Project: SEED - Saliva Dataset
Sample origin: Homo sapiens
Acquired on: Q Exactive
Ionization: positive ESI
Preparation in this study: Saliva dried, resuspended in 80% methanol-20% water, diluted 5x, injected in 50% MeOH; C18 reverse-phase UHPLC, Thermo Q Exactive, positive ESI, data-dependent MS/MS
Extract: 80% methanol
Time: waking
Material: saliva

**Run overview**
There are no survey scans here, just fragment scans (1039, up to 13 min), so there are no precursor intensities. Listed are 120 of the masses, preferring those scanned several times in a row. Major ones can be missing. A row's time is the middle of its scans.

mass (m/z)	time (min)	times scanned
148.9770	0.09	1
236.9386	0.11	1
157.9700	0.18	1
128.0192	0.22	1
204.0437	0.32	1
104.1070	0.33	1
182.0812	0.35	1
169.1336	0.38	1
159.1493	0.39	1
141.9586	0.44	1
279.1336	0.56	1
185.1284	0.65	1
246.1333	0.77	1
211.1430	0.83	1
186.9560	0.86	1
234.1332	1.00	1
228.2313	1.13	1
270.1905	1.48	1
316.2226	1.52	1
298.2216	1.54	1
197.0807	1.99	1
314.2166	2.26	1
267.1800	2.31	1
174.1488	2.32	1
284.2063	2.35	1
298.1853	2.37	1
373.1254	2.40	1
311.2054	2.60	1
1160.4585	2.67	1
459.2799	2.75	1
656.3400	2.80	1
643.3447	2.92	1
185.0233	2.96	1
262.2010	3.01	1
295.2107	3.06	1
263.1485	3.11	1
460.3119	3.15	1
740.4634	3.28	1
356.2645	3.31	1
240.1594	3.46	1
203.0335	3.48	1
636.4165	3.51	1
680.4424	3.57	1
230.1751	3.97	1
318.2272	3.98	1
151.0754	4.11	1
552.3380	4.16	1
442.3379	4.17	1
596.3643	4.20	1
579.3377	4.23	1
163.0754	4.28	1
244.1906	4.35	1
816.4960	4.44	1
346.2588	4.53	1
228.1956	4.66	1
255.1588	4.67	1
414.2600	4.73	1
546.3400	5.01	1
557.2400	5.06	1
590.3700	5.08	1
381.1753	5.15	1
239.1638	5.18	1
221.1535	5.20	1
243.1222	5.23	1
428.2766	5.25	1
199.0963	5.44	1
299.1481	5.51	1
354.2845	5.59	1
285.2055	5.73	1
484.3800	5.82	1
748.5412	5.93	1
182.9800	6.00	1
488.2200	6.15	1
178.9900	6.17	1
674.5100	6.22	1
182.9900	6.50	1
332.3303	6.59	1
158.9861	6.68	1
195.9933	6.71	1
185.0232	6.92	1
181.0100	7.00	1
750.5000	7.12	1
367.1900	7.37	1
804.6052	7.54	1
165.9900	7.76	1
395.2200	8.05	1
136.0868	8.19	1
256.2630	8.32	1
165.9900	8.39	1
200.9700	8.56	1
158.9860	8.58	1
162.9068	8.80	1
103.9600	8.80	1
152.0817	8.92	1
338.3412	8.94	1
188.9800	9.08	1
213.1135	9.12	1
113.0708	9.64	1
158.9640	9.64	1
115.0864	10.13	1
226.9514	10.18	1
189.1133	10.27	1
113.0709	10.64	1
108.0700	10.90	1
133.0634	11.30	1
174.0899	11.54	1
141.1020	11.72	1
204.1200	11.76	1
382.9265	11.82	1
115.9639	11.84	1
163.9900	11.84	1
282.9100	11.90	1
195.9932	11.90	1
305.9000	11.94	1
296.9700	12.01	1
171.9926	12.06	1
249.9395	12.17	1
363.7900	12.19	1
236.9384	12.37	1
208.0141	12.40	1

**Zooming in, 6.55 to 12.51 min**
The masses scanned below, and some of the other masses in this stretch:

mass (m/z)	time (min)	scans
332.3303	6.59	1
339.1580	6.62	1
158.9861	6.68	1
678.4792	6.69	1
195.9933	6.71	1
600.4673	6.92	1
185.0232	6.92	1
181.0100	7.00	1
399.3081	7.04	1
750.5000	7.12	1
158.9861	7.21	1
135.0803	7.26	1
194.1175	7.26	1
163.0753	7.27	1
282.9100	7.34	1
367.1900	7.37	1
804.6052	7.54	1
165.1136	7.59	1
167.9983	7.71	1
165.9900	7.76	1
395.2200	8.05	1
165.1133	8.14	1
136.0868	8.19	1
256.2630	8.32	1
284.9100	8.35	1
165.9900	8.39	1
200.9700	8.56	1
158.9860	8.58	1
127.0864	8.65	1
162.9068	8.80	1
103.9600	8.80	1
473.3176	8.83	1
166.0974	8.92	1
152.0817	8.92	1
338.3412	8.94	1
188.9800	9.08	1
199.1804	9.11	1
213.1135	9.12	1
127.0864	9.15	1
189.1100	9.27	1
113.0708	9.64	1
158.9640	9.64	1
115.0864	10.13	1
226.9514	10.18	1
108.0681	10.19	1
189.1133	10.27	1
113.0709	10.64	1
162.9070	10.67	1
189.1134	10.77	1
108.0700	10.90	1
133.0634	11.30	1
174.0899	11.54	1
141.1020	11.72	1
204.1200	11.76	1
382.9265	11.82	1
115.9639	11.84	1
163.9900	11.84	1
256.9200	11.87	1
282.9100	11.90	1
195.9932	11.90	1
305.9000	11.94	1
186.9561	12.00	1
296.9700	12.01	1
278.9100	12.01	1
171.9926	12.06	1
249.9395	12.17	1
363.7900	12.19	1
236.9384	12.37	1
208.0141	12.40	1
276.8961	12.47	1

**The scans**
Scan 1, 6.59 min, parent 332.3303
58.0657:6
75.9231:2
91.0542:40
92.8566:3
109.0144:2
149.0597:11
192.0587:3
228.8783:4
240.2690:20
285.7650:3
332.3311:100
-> Likely Benzyl-dimethyl-tetradecylammonium, CCCCCCCCCCCCCC[N+](C)(C)Cc1ccccc1 or a close isomer (C23H42N, [M]+). (p = 0.86). Class: Benzene and substituted derivatives. This scan alone may not settle the call.
Fragment ions: 58.0657: C3H8N+ | 91.0542: C7H7+ | 240.2690: C16H34N+ | 332.3311: precursor

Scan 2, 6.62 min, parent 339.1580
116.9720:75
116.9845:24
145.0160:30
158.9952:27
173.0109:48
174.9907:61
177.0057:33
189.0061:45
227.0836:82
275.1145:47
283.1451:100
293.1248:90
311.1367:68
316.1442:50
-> No formula scored well. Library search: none.

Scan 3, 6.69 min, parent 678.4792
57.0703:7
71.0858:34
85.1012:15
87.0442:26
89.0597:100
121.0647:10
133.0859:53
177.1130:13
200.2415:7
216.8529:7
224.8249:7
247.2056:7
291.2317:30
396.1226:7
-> Likely formula C35H64O11 ([M+NH4]+, ion C35H68NO11+). (p = 0.96). Class: Phenol ethers.
Fragment ions: 57.0703: C4H9+ | 71.0858: C5H11+ | 85.1012: C6H13+ | 87.0442: C4H7O2+ | 89.0597: C4H9O2+ | 121.0647: C8H9O+ | 133.0859: C6H13O3+ | 177.1130: C8H17O4+ | 247.2056: C17H27O+ | 291.2317: C19H31O2+
Possible structures for C35H64O11 [M+NH4]+ (probability): CCCCCCCCCc1ccc(OCCOCCOCCOCCOCCOCCOCCOCCOCCOCCO)cc1, p=29% | CCCCCCC(C)(C)c1ccc(OCCOCCOCCOCCOCCOCCOCCOCCOCCOCCO)cc1, p=14% | CC(C)C(C)CC(C)(C)c1ccc(OCCOCCOCCOCCOCCOCCOCCOCCOCCOCCO)cc1, p=6% | CC(C)CCCCCCc1ccc(OCCOCCOCCOCCOCCOCCOCCOCCOCCOCCO)cc1, p=3% | something else, p=48%

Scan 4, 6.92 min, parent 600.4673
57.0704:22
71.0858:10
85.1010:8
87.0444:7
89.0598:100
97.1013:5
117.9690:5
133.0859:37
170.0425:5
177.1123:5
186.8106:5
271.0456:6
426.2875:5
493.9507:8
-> Formula C30H62O10, ion [M+NH4]+. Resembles Polidocanol (CCCCCCCCCCCCOCCOCCOCCOCCOCCOCCOCCOCCOCCO) but not peak for peak; possibly an isomer. The spectrum does not place double bonds or branches. Belongs to Organooxygen compounds.
Fragment ions: 57.0704: C4H9+ | 71.0858: C5H11+ | 85.1010: C6H13+ | 87.0444: C4H7O2+ | 89.0598: C4H9O2+ | 97.1013: C7H13+ | 133.0859: C6H13O3+ | 177.1123: C8H17O4+

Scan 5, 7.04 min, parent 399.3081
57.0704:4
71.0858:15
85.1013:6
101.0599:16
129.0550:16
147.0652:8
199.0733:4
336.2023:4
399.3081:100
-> Ion formula probably C23H43O5+. This scan alone may not settle the call. (p = 0.71).
Fragment ions: 57.0704: C4H9+ | 71.0858: C5H11+ | 85.1013: C6H13+ | 101.0599: C5H9O2+ | 129.0550: C6H9O3+ | 147.0652: C6H11O4+ | 399.3081: precursor
Possible structures for C23H42O5 [M+H]+ (probability): dioctyl 3-(2-oxoethyl)pentanedioate, CCCCCCCCOC(=O)CC(CC=O)CC(=O)OCCCCCCCC, p=13% | something else, p=87%

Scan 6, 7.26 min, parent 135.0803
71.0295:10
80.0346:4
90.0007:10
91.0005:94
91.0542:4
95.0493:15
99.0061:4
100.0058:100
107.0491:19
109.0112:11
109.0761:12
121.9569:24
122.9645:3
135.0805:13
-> Ion formula C9H11O+; adduct and structure open. This scan alone may not settle the call. Much of the strong signal is not assigned to this ion.

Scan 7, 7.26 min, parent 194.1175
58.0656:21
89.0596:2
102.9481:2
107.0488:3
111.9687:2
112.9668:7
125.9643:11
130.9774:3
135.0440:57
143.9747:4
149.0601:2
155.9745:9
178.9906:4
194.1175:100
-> Ion formula C11H16NO2+; adduct and structure open. (p = 0.97).
Fragment ions: 58.0656: C3H8N+ | 107.0488: C7H7O+ | 135.0440: C8H7O2+ | 194.1175: precursor

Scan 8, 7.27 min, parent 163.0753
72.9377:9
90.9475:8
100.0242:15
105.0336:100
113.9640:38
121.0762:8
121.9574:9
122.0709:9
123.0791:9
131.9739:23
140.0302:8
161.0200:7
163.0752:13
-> Ion formula C10H11O2+; adduct and structure open. (p = 0.92).
Fragment ions: 105.0336: C7H5O+ | 163.0752: precursor

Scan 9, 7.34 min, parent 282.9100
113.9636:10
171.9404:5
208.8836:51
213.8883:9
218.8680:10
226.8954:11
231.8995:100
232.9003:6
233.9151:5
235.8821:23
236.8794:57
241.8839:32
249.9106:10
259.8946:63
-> Likely inorganic or metal-containing ion. (p = 0.80)

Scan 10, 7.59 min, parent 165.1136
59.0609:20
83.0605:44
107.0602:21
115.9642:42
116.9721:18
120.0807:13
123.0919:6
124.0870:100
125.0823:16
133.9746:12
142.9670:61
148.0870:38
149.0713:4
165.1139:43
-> Ion formula C8H13N4+; adduct and structure open. (p = 1.00).
Fragment ions: 59.0609: C2H7N2+ | 83.0605: C4H7N2+ | 107.0602: C6H7N2+ | 123.0919: C7H11N2+ | 124.0870: C6H10N3+ | 125.0823: C5H9N4+ | 148.0870: C8H10N3+ | 165.1139: precursor

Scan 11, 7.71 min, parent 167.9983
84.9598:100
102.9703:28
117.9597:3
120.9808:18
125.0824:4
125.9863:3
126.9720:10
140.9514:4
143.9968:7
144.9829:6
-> Likely inorganic or metal-containing ion. (p = 0.80)

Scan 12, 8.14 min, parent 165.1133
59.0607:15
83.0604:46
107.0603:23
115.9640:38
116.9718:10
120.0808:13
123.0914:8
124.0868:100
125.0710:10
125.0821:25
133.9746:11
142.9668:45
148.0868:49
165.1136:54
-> Ion formula probably C8H13N4+. (p = 0.80).
Fragment ions: 59.0607: C2H7N2+ | 83.0604: C4H7N2+ | 107.0603: C6H7N2+ | 123.0914: C7H11N2+ | 124.0868: C6H10N3+ | 125.0821: C5H9N4+ | 148.0868: C8H10N3+ | 165.1136: precursor

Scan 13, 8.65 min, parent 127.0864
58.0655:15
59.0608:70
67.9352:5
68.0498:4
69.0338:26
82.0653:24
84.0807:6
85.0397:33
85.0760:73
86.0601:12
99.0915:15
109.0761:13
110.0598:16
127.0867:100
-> Ion formula C6H11N2O+; adduct and structure open. (p = 1.00).
Fragment ions: 58.0655: C3H8N+ | 59.0608: C2H7N2+ | 68.0498: C4H6N+ | 69.0338: C4H5O+ | 82.0653: C5H8N+ | 84.0807: C5H10N+ | 85.0397: C3H5N2O+ | 85.0760: C4H9N2+ | 86.0601: C4H8NO+ | 99.0915: C5H11N2+ | 109.0761: C6H9N2+ | 110.0598: C6H8NO+ | 127.0867: precursor

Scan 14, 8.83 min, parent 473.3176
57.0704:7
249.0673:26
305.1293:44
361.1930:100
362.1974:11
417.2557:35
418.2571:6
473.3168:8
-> Likely formula C29H45O3P ([M+H]+, ion C29H46O3P+). (p = 0.94). Class: Benzene and substituted derivatives.
Fragment ions: 57.0704: C4H9+ | 249.0673: C13H14O3P+ | 305.1293: C17H22O3P+ | 361.1930: C21H30O3P+ | 417.2557: C25H38O3P+ | 473.3168: precursor
Possible structures for C29H45O3P [M+H]+ (probability): CC(C)(C)c1ccc(OP(C)(=O)Oc2ccc(C(C)(C)C)cc2C(C)(C)C)c(C(C)(C)C)c1, p=25% | bis(2,4-ditert-butylphenyl) methyl phosphite, COP(Oc1ccc(C(C)(C)C)cc1C(C)(C)C)Oc1ccc(C(C)(C)C)cc1C(C)(C)C, p=14% | Cc1cc(C(C)(C)C)c(OP(O)Oc2ccc(C(C)(C)C)cc2C(C)(C)C)c(C(C)(C)C)c1, p=11% | something else, p=50%

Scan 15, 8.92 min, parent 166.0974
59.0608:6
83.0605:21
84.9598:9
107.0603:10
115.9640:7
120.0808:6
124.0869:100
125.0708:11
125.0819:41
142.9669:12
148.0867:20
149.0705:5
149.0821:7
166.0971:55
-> Likely formula C8H11N3O ([M+H]+, ion C8H12N3O+). (p = 0.97).
Fragment ions: 59.0608: C2H7N2+ | 83.0605: C4H7N2+ | 107.0603: C6H7N2+ | 124.0869: C6H10N3+ | 125.0708: C6H9N2O+ | 148.0867: C8H10N3+ | 149.0705: C8H9N2O+ | 166.0971: precursor

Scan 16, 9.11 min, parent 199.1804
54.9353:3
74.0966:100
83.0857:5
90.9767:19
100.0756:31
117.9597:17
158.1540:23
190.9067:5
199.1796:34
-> Likely formula C11H22N2O ([M+H]+, ion C11H23N2O+). (p = 0.97). Class: Organic carbonic acids and derivatives.
Fragment ions: 74.0966: C4H12N+ | 83.0857: C6H11+ | 100.0756: C5H10NO+ | 158.1540: C9H20NO+ | 199.1796: precursor
Possible structures for C11H22N2O [M+H]+ (probability): 3-cyclohexyl-1,1-diethylurea, CCN(CC)C(=O)NC1CCCCC1, p=35% | something else, p=65%

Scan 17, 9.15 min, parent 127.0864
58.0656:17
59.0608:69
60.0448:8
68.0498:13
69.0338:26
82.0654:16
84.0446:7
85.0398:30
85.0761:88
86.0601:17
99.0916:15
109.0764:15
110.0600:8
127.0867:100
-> Ion formula C6H11N2O+; adduct and structure open. (p = 1.00).
Fragment ions: 58.0656: C3H8N+ | 59.0608: C2H7N2+ | 60.0448: C2H6NO+ | 68.0498: C4H6N+ | 69.0338: C4H5O+ | 82.0654: C5H8N+ | 84.0446: C4H6NO+ | 85.0398: C3H5N2O+ | 85.0761: C4H9N2+ | 86.0601: C4H8NO+ | 99.0916: C5H11N2+ | 109.0764: C6H9N2+ | 110.0600: C6H8NO+ | 127.0867: precursor

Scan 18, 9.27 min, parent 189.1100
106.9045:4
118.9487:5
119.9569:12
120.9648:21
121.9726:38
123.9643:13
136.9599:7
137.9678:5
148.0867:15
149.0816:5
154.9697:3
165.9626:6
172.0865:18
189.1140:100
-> No formula scored well. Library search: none.

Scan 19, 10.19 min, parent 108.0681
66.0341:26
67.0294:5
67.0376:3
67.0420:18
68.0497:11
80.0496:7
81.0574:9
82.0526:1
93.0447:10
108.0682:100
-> Losses from the precursor: HCN to 81.0574. Fragments with one fitting formula: 93.0447 C5H5N2+, 80.0496 C5H6N+, 68.0497 C4H6N+, 67.0294 C3H3N2+, 66.0341 C4H4N+. No formula scored well. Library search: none.

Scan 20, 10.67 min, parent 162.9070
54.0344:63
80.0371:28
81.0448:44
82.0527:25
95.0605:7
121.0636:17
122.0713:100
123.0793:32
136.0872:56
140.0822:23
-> No formula scored well. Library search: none.

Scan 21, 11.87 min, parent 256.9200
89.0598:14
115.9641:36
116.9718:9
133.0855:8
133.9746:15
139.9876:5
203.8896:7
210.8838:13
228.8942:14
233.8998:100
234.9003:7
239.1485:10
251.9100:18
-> Likely inorganic or metal-containing ion. (p = 0.80)

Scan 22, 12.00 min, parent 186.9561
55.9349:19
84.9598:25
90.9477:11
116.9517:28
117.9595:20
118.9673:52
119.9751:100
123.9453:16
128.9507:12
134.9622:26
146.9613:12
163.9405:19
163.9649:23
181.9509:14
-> Likely inorganic or metal-containing ion. (p = 0.80)

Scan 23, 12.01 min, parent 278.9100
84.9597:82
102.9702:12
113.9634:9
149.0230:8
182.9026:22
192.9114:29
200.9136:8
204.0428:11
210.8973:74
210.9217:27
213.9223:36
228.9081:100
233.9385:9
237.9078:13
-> Likely inorganic or metal-containing ion. (p = 0.80)

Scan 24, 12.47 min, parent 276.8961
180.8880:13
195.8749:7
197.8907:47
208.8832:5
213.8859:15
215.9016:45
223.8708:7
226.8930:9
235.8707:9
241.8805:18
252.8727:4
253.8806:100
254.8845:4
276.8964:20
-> Likely inorganic or metal-containing ion. (p = 0.80)

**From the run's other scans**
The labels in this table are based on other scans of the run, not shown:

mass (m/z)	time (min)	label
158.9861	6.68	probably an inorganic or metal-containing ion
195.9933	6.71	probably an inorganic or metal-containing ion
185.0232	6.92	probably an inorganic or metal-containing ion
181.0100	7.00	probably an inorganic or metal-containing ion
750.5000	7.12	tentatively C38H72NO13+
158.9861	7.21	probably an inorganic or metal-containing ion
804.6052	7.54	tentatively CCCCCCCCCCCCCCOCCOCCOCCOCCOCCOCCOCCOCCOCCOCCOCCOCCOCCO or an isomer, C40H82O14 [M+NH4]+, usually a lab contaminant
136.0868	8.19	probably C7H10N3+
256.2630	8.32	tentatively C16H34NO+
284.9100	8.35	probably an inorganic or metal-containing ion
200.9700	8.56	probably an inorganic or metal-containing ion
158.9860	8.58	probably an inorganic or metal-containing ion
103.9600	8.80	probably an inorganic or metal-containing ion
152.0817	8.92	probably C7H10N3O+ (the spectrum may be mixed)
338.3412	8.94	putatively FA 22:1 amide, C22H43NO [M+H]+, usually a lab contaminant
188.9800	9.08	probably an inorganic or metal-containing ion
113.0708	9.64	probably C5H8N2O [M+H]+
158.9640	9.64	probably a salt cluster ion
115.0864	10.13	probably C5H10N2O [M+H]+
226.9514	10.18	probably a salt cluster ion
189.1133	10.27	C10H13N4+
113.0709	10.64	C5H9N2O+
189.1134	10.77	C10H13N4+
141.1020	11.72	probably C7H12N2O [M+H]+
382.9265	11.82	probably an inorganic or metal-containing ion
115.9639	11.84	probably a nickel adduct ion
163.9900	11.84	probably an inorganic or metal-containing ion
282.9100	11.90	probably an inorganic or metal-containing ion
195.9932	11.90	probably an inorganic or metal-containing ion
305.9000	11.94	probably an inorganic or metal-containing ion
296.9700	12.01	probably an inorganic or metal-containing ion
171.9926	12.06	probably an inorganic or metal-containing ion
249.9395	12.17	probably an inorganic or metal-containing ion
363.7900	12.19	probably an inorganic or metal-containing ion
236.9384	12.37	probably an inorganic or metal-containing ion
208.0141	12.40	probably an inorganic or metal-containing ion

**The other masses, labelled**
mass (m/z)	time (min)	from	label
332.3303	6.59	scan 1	likely Benzyl-dimethyl-tetradecylammonium or an isomer, C23H42N [M]+, usually a lab contaminant
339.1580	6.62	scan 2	unlabelled
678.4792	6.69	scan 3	probably C35H64O11 [M+NH4]+
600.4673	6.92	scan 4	tentatively Polidocanol or an isomer, C30H62O10 [M+NH4]+, usually a lab contaminant
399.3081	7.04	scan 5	tentatively C23H43O5+
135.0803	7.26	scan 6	probably C9H11O+ (the spectrum may be mixed)
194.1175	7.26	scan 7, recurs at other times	C11H16NO2+ (perhaps background, or a peak's tail)
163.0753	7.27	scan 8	C10H11O2+
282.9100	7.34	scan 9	probably an inorganic or metal-containing ion
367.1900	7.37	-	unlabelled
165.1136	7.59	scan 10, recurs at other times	C8H13N4+ (perhaps background, or a peak's tail)
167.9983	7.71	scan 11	probably an inorganic or metal-containing ion
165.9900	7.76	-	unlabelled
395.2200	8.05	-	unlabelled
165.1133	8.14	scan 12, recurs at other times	tentatively C8H13N4+ (perhaps background, or a peak's tail)
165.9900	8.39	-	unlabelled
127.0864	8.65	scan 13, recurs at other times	C6H11N2O+ (perhaps background, or a peak's tail)
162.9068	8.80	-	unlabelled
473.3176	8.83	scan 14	probably C29H45O3P [M+H]+
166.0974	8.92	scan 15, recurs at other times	probably C8H11N3O [M+H]+ (perhaps background, or a peak's tail)
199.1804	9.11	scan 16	probably C11H22N2O [M+H]+
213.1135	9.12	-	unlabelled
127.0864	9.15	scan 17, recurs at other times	C6H11N2O+ (perhaps background, or a peak's tail)
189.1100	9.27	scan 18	unlabelled
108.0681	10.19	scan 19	unlabelled
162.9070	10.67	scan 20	unlabelled
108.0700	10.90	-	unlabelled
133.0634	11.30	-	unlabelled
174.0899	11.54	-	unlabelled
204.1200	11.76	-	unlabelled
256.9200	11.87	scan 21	probably an inorganic or metal-containing ion
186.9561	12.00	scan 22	probably an inorganic or metal-containing ion
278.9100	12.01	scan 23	probably an inorganic or metal-containing ion
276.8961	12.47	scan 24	probably an inorganic or metal-containing ion